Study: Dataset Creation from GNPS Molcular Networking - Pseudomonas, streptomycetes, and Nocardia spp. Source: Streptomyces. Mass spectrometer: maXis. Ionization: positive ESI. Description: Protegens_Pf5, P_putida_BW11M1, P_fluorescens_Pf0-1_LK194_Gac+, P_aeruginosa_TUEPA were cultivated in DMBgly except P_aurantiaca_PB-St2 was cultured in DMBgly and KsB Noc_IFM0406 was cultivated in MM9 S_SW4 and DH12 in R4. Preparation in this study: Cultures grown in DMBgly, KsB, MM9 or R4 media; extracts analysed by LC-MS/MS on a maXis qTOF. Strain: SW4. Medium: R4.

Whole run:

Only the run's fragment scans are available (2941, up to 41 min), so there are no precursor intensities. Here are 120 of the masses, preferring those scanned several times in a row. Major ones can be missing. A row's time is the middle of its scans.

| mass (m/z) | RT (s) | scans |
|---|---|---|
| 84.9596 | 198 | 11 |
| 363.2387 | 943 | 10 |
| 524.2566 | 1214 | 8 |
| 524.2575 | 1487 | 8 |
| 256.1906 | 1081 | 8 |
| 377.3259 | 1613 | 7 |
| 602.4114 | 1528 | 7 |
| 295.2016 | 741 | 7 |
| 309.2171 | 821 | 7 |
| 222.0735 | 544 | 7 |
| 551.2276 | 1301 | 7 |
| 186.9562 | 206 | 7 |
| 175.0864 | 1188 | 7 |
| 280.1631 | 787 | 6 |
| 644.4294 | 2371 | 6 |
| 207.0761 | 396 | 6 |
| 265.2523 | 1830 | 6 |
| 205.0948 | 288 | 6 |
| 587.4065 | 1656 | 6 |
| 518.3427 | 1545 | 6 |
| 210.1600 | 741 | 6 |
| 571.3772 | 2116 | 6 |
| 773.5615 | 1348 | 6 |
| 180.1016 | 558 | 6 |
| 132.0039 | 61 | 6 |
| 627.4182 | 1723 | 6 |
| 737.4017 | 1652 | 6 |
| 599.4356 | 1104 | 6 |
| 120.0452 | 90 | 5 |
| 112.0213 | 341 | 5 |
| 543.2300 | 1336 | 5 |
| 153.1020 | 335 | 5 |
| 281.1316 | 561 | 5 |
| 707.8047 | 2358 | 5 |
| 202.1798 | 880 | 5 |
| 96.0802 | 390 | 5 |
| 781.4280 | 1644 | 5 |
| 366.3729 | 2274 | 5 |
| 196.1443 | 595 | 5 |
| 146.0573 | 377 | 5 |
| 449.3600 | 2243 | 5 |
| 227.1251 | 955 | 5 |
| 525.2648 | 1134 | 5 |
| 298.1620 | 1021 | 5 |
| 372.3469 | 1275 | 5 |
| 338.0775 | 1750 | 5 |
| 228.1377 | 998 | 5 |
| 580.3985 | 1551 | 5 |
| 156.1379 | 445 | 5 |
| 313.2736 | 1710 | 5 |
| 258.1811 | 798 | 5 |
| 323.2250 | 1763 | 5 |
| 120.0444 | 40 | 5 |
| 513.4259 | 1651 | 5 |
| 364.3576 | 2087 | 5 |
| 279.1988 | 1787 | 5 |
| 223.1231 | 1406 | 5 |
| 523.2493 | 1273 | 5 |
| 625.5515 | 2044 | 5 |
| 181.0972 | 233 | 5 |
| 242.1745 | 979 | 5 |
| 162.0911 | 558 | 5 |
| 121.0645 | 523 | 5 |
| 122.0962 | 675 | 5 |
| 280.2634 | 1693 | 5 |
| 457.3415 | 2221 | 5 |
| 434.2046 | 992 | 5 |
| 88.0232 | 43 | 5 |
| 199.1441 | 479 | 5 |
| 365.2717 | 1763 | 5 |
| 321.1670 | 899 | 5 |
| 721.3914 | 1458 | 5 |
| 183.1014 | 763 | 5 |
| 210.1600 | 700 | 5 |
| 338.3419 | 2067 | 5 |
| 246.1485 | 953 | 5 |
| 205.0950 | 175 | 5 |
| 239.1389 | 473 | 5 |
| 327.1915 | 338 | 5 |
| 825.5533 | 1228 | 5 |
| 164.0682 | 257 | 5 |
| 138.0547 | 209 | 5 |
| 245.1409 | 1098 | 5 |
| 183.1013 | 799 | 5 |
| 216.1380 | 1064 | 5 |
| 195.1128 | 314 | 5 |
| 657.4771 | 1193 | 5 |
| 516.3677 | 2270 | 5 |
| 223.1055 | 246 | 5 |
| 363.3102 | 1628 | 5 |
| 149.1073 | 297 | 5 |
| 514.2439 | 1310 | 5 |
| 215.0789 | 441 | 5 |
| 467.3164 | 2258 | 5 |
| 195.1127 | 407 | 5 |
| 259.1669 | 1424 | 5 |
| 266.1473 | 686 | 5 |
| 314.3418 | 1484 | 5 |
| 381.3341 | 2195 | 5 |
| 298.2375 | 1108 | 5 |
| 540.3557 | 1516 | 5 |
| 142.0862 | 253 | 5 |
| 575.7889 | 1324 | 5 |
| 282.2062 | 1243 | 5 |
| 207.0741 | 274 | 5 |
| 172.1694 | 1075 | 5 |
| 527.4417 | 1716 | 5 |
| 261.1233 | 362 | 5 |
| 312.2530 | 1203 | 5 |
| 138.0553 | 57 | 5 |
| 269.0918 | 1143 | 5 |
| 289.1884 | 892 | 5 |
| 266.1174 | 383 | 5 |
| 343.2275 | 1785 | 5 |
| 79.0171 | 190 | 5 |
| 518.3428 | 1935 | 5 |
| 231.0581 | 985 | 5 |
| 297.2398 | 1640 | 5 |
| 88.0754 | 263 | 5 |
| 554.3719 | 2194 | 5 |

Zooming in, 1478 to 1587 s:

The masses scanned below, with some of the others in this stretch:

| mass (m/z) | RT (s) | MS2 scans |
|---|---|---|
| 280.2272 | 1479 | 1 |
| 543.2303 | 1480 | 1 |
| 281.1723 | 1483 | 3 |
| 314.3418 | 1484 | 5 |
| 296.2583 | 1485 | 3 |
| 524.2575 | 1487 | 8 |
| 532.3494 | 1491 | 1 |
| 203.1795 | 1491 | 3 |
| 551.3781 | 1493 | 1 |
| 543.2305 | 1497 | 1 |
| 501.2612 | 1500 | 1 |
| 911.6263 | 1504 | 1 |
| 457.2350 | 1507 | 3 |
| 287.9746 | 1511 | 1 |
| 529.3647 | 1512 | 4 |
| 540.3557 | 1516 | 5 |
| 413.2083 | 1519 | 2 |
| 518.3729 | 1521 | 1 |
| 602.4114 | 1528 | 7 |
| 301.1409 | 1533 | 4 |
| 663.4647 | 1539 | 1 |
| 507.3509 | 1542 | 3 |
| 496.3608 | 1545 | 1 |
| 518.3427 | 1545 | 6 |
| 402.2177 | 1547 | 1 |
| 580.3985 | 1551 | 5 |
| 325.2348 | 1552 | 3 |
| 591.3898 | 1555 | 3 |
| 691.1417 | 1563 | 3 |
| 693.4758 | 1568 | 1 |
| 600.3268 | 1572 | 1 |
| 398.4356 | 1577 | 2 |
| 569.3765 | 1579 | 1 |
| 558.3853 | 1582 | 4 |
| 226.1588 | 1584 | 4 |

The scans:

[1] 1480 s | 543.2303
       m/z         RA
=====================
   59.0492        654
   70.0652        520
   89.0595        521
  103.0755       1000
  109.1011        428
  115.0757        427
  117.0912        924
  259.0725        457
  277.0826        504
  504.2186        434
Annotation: Formula candidates: C26H36N2NaO9+ 0.18. Small ions: 117.0912 C6H13O2+, 115.0757 C6H11O2+, 109.1011 C8H13+, 103.0755 C5H11O2+, 89.0595 C4H9O2+, 70.0652 C4H8N+, 59.0492 C3H7O+. Commonly read as 89.0595 (polyethylene glycol unit), 70.0652 (proline immonium), though other structures fit.

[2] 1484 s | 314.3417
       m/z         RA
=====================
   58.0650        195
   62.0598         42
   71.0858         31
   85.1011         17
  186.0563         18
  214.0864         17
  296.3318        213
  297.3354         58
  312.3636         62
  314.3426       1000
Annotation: Ion C20H44NO+, likely [M+H]+ of C20H43NO; structure open. (p = 0.86).
Assigned peaks:
58.0650: C3H8N+
62.0598: C2H8NO+
71.0858: C5H11+
85.1011: C6H13+
296.3318: C20H42N+ (H2O lost)
314.3426: C20H44NO+ precursor

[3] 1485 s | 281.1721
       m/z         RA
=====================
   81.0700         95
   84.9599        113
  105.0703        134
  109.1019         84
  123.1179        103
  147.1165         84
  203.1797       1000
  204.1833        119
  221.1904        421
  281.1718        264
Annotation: Best ion formula, uncertain: C14H26NaO4+. The call may need more than this one scan.

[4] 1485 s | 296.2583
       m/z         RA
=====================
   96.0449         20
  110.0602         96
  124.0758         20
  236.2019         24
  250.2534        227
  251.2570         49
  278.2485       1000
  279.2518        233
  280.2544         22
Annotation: Ion C18H34NO2+, likely [M+H]+ of C18H33NO2; structure open. (p = 0.82).
Assigned peaks:
110.0602: C6H8NO+
250.2534: C17H32N+ (CH2O2 lost)
278.2485: C18H32NO+ (H2O lost)

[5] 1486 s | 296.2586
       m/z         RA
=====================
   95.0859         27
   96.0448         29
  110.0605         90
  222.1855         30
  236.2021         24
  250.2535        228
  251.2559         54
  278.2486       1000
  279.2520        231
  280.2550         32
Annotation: Ion C18H34NO2+, likely [M+H]+ of C18H33NO2; structure open. (p = 0.82).
Assigned peaks:
110.0605: C6H8NO+
250.2535: C17H32N+ (CH2O2 lost)
278.2486: C18H32NO+ (H2O lost)

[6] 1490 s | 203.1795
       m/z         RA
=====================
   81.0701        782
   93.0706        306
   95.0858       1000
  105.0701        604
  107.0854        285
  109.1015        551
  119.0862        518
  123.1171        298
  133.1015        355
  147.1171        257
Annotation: Composition C15H23+; not identified further. (p = 1.00).
Assigned peaks:
81.0701: C6H9+
93.0706: C7H9+
95.0858: C7H11+
105.0701: C8H9+ (C7H14 lost)
107.0854: C8H11+ (C7H12 lost)
109.1015: C8H13+ (C7H10 lost)
119.0862: C9H11+ (C6H12 lost)
123.1171: C9H15+ (C6H8 lost)
133.1015: C10H13+ (C5H10 lost)
147.1171: C11H15+ (C4H8 lost)

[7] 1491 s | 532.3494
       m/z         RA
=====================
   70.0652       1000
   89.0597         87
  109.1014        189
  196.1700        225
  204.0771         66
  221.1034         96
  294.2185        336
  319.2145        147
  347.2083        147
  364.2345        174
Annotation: Small ions: 109.1014 C8H13+, 89.0597 C4H9O2+, 70.0652 C4H8N+. Commonly read as 70.0652 (proline immonium), though other structures fit.

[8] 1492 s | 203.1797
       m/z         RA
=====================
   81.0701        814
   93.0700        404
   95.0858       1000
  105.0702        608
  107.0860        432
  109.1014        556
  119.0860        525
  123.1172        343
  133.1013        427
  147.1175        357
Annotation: Composition C15H23+; not identified further. (p = 1.00).
Assigned peaks:
81.0701: C6H9+
93.0700: C7H9+
95.0858: C7H11+
105.0702: C8H9+ (C7H14 lost)
107.0860: C8H11+ (C7H12 lost)
109.1014: C8H13+ (C7H10 lost)
119.0860: C9H11+ (C6H12 lost)
123.1172: C9H15+ (C6H8 lost)
133.1013: C10H13+ (C5H10 lost)
147.1175: C11H15+ (C4H8 lost)

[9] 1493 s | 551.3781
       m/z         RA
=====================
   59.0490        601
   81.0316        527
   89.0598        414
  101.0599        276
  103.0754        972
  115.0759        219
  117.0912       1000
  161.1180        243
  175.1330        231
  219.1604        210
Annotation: Small ions: 161.1180 C8H17O3+, 117.0912 C6H13O2+, 115.0759 C6H11O2+, 103.0754 C5H11O2+, 101.0599 C5H9O2+, 89.0598 C4H9O2+, 59.0490 C3H7O+. Commonly read as 89.0598 (polyethylene glycol unit), though other structures fit.

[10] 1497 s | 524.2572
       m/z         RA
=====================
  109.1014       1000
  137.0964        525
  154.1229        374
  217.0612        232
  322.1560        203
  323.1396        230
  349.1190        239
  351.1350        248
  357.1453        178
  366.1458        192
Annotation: Small ions: 154.1229 C9H16NO+, 137.0964 C9H13O+, 109.1014 C8H13+.

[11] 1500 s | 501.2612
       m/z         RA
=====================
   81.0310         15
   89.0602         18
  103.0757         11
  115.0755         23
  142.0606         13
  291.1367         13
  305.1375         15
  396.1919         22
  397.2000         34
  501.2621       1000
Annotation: Small ions: 115.0755 C6H11O2+, 103.0757 C5H11O2+, 89.0602 C4H9O2+. Commonly read as 89.0602 (polyethylene glycol unit), though other structures fit.

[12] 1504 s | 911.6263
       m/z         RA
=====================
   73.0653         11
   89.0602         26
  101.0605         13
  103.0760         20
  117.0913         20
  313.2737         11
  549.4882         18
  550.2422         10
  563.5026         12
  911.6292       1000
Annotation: Best ion formula, uncertain: C45H92NaO16+. The call may need more than this one scan. (p = 0.53).
Assigned peaks:
73.0653: C4H9O+
89.0602: C4H9O2+
101.0605: C5H9O2+
103.0760: C5H11O2+
117.0913: C6H13O2+
313.2737: C19H37O3+
549.4882: C33H66NaO4+
563.5026: C34H68NaO4+
911.6292: C45H92NaO16+ precursor
Chance of each structure for C45H92O16 [M+Na]+:
CC(O)COC(C)COC(C)COC(C)COC(C)COC(C)COC(C)COC(C)COC(C)COC(C)COC(C)COC(C)COC(C)COC(C)COC(C)CO (24%)
other (76%)

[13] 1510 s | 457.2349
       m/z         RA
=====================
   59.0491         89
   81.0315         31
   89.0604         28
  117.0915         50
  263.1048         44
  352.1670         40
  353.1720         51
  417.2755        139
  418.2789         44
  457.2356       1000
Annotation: Small ions: 117.0915 C6H13O2+, 89.0604 C4H9O2+, 59.0491 C3H7O+. Commonly read as 89.0604 (polyethylene glycol unit), though other structures fit.

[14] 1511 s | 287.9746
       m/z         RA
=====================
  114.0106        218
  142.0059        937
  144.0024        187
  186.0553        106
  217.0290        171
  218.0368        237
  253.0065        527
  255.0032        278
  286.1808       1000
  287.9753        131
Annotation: Ion C12H9Cl3NO+, likely [M+H]+ of C12H8Cl3NO; structure open. (p = 0.83). Class: Benzene and substituted derivatives.
Assigned peaks:
114.0106: C5H5ClN+
142.0059: C6H5ClNO+
218.0368: C12H9ClNO+ (Cl2 lost)
253.0065: C12H9Cl2NO+•
287.9753: C12H9Cl3NO+ precursor
Chance of each structure for C12H8Cl3NO [M+H]+:
5-chloro-2-(2,4-dichlorophenoxy)aniline, Nc1cc(Cl)ccc1Oc1ccc(Cl)cc1Cl (20%)
other (80%)

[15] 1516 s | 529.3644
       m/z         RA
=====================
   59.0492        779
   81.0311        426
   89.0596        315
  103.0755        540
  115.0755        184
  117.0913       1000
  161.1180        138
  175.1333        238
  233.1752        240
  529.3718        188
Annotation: Formula candidates: C29H54O6P+ 0.56. The first would be C29H53O6P as [M+H]+. Under C29H54O6P+: peaks explained: 175.1333 C9H19O3+, 161.1180 C8H17O3+, 117.0913 C6H13O2+, 115.0755 C6H11O2+, 103.0755 C5H11O2+, 59.0492 C3H7O+.

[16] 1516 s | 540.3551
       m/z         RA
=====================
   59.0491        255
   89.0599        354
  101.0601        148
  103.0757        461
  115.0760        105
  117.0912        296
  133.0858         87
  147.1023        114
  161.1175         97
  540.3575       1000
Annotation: Formula candidates: C26H54NO8S+ 0.10. Small ions: 161.1175 C8H17O3+, 147.1023 C7H15O3+, 133.0858 C6H13O3+, 117.0912 C6H13O2+, 115.0760 C6H11O2+, 103.0757 C5H11O2+, 101.0601 C5H9O2+, 89.0599 C4H9O2+, 59.0491 C3H7O+. Commonly read as 133.0858 (polyethylene glycol unit), 89.0599 (polyethylene glycol unit), though other structures fit.

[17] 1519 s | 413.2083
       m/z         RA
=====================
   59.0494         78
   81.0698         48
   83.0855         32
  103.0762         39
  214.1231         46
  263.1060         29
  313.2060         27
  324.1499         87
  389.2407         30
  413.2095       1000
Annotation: Small ions: 83.0855 C6H11+, 81.0698 C6H9+, 59.0494 C3H7O+.

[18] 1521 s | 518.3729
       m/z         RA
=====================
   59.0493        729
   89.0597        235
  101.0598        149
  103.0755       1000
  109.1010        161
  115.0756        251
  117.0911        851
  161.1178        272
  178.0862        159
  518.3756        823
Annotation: Small ions: 161.1178 C8H17O3+, 117.0911 C6H13O2+, 115.0756 C6H11O2+, 109.1010 C8H13+, 103.0755 C5H11O2+, 101.0598 C5H9O2+, 89.0597 C4H9O2+, 59.0493 C3H7O+. Commonly read as 89.0597 (polyethylene glycol unit), though other structures fit.

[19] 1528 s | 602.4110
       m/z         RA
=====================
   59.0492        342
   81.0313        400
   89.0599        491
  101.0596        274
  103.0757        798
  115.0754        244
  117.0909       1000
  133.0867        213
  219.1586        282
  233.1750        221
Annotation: Small ions: 133.0867 C6H13O3+, 117.0909 C6H13O2+, 115.0754 C6H11O2+, 103.0757 C5H11O2+, 101.0596 C5H9O2+, 89.0599 C4H9O2+, 59.0492 C3H7O+. Commonly read as 133.0867 (polyethylene glycol unit), 89.0599 (polyethylene glycol unit), though other structures fit.

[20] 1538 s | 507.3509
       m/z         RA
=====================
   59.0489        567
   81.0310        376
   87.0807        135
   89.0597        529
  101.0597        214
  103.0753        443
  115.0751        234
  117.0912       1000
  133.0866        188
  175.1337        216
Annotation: Small ions: 133.0866 C6H13O3+, 117.0912 C6H13O2+, 103.0753 C5H11O2+, 101.0597 C5H9O2+, 89.0597 C4H9O2+, 87.0807 C5H11O+, 59.0489 C3H7O+. Commonly read as 133.0866 (polyethylene glycol unit), 89.0597 (polyethylene glycol unit), though other structures fit.

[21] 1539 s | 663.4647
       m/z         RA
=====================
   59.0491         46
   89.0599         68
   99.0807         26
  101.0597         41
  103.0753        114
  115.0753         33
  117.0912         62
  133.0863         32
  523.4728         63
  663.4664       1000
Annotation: Small ions: 133.0863 C6H13O3+, 117.0912 C6H13O2+, 115.0753 C6H11O2+, 103.0753 C5H11O2+, 101.0597 C5H9O2+, 99.0807 C6H11O+, 89.0599 C4H9O2+, 59.0491 C3H7O+. Commonly read as 133.0863 (polyethylene glycol unit), 89.0599 (polyethylene glycol unit), though other structures fit.

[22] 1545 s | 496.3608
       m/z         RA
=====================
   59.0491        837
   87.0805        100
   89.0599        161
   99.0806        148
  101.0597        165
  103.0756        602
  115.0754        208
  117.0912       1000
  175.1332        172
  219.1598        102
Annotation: Formula candidates: C28H50NO6+ 0.22. Small ions: 117.0912 C6H13O2+, 115.0754 C6H11O2+, 103.0756 C5H11O2+, 101.0597 C5H9O2+, 99.0806 C6H11O+, 89.0599 C4H9O2+, 87.0805 C5H11O+, 59.0491 C3H7O+. Commonly read as 89.0599 (polyethylene glycol unit), though other structures fit.

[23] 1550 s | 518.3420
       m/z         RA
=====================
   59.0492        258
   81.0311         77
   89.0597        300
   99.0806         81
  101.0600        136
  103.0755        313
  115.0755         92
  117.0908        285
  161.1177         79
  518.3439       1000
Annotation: Small ions: 161.1177 C8H17O3+, 115.0755 C6H11O2+, 103.0755 C5H11O2+, 101.0600 C5H9O2+, 99.0806 C6H11O+, 89.0597 C4H9O2+, 59.0492 C3H7O+. Commonly read as 89.0597 (polyethylene glycol unit), though other structures fit.

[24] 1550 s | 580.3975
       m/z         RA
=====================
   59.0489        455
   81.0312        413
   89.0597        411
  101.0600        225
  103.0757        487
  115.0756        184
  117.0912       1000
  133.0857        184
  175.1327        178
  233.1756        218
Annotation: Small ions: 117.0912 C6H13O2+, 115.0756 C6H11O2+, 103.0757 C5H11O2+, 101.0600 C5H9O2+, 89.0597 C4H9O2+, 59.0489 C3H7O+. Commonly read as 89.0597 (polyethylene glycol unit), though other structures fit.

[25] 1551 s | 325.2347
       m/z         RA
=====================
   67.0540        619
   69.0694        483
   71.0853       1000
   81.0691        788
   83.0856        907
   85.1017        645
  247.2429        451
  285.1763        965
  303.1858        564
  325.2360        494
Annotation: Small ions: 85.1017 C6H13+, 83.0856 C6H11+, 71.0853 C5H11+, 69.0694 C5H9+, 67.0540 C5H7+.

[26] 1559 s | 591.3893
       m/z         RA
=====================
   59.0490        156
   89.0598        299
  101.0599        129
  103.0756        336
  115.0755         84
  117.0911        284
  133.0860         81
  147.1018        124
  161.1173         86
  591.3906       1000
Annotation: Formula candidates: C34H55O8+ 0.83. The first would be C34H54O8 as [M+H]+. Under C34H55O8+: fragments: 161.1173 C8H17O3+, 147.1018 C7H15O3+, 117.0911 C6H13O2+, 115.0755 C6H11O2+, 103.0756 C5H11O2+, 101.0599 C5H9O2+, 59.0490 C3H7O+.

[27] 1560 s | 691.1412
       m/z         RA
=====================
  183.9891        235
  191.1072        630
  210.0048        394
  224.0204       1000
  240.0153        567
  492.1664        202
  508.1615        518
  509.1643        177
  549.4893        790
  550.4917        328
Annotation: Unassigned.

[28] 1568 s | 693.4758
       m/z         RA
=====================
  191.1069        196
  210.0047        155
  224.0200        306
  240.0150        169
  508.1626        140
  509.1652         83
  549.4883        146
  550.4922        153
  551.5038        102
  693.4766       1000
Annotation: No annotation.

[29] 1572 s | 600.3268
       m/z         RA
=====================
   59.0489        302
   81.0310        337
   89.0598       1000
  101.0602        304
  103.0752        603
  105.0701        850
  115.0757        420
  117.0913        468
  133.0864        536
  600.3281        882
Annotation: Formula candidates: C32H46N3O8+ 0.42. Small ions: 133.0864 C6H13O3+, 117.0913 C6H13O2+, 115.0757 C6H11O2+, 105.0701 C8H9+, 103.0752 C5H11O2+, 101.0602 C5H9O2+, 89.0598 C4H9O2+, 59.0489 C3H7O+. Commonly read as 133.0864 (polyethylene glycol unit), 89.0598 (polyethylene glycol unit), though other structures fit.

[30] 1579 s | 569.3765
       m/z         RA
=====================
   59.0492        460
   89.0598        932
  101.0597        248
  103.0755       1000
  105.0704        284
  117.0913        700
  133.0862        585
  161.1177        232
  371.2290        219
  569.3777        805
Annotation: Formula candidates: C28H54N2NaO8+ 0.22. Small ions: 161.1177 C8H17O3+, 133.0862 C6H13O3+, 117.0913 C6H13O2+, 105.0704 C8H9+, 103.0755 C5H11O2+, 101.0597 C5H9O2+, 89.0598 C4H9O2+, 59.0492 C3H7O+. Commonly read as 133.0862 (polyethylene glycol unit), 89.0598 (polyethylene glycol unit), though other structures fit.

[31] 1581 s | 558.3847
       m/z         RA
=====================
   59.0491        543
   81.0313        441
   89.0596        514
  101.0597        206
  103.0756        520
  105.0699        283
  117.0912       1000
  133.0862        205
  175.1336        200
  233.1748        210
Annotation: Formula candidates: C26H56NO11+ 0.56. The first would be C26H52O11 as [M+NH4]+. Under C26H56NO11+: assigned product ions: 233.1748 C12H25O4+, 175.1336 C9H19O3+, 133.0862 C6H13O3+, 117.0912 C6H13O2+, 105.0699 C8H9+, 103.0756 C5H11O2+, 101.0597 C5H9O2+, 89.0596 C4H9O2+, 59.0491 C3H7O+.

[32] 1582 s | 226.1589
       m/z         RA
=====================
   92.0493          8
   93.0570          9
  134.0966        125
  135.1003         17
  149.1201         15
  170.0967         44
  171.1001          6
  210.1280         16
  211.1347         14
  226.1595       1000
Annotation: Composition C16H20N+; not identified further. (p = 1.00).
Assigned peaks:
92.0493: C6H6N+
134.0966: C9H12N+ (C7H8 lost)
149.1201: C10H15N+•
170.0967: C12H12N+ (C4H8 lost)
210.1280: C15H16N+ (CH4 lost)
226.1595: C16H20N+ precursor

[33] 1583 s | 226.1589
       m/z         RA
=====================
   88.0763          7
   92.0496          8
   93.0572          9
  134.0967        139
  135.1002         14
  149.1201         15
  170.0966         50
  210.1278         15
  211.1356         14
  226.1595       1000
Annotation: Composition C16H20N+; not identified further. (p = 1.00).
Assigned peaks:
92.0496: C6H6N+
134.0967: C9H12N+ (C7H8 lost)
149.1201: C10H15N+•
170.0966: C12H12N+ (C4H8 lost)
210.1278: C15H16N+ (CH4 lost)
211.1356: C15H17N+•
226.1595: C16H20N+ precursor

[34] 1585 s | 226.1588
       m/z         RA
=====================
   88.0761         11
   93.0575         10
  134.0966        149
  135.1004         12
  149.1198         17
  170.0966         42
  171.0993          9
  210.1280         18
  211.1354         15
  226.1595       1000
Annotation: Composition C16H20N+; not identified further. (p = 1.00).
Assigned peaks:
134.0966: C9H12N+ (C7H8 lost)
149.1198: C10H15N+•
170.0966: C12H12N+ (C4H8 lost)
210.1280: C15H16N+ (CH4 lost)
226.1595: C16H20N+ precursor

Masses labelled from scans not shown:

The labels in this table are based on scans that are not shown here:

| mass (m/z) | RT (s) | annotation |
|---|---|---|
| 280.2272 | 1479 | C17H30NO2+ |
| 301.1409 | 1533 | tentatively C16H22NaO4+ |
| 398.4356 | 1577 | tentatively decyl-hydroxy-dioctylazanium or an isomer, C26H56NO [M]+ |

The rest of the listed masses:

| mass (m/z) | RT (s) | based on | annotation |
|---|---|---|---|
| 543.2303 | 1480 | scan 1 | no label |
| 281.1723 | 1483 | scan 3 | tentatively C14H26NaO4+ |
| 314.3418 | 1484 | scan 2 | probably C20H43NO [M+H]+ |
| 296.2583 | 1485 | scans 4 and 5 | probably C18H33NO2 [M+H]+ |
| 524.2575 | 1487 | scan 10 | no label |
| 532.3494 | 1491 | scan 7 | no label |
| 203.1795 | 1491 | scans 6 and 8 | C15H23+ |
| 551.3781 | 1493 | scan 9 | no label |
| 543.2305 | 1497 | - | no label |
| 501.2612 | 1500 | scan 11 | no label |
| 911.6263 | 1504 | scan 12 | tentatively C45H92NaO16+ |
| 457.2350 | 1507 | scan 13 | no label |
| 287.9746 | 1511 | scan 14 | probably C12H8Cl3NO [M+H]+ |
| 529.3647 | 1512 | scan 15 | no label |
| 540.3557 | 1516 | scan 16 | no label |
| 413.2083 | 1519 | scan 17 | no label |
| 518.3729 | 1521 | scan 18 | no label |
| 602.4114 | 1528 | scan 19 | no label |
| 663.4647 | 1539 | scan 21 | no label |
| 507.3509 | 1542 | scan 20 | no label |
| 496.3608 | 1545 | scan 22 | no label |
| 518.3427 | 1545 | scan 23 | no label |
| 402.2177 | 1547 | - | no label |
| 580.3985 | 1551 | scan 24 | no label |
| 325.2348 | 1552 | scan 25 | no label |
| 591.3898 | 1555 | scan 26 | no label |
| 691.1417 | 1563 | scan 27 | no label |
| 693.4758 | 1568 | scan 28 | no label |
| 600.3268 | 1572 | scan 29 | no label |
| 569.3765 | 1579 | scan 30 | no label |
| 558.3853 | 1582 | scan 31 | no label |
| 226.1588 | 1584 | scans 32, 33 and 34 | C16H20N+ |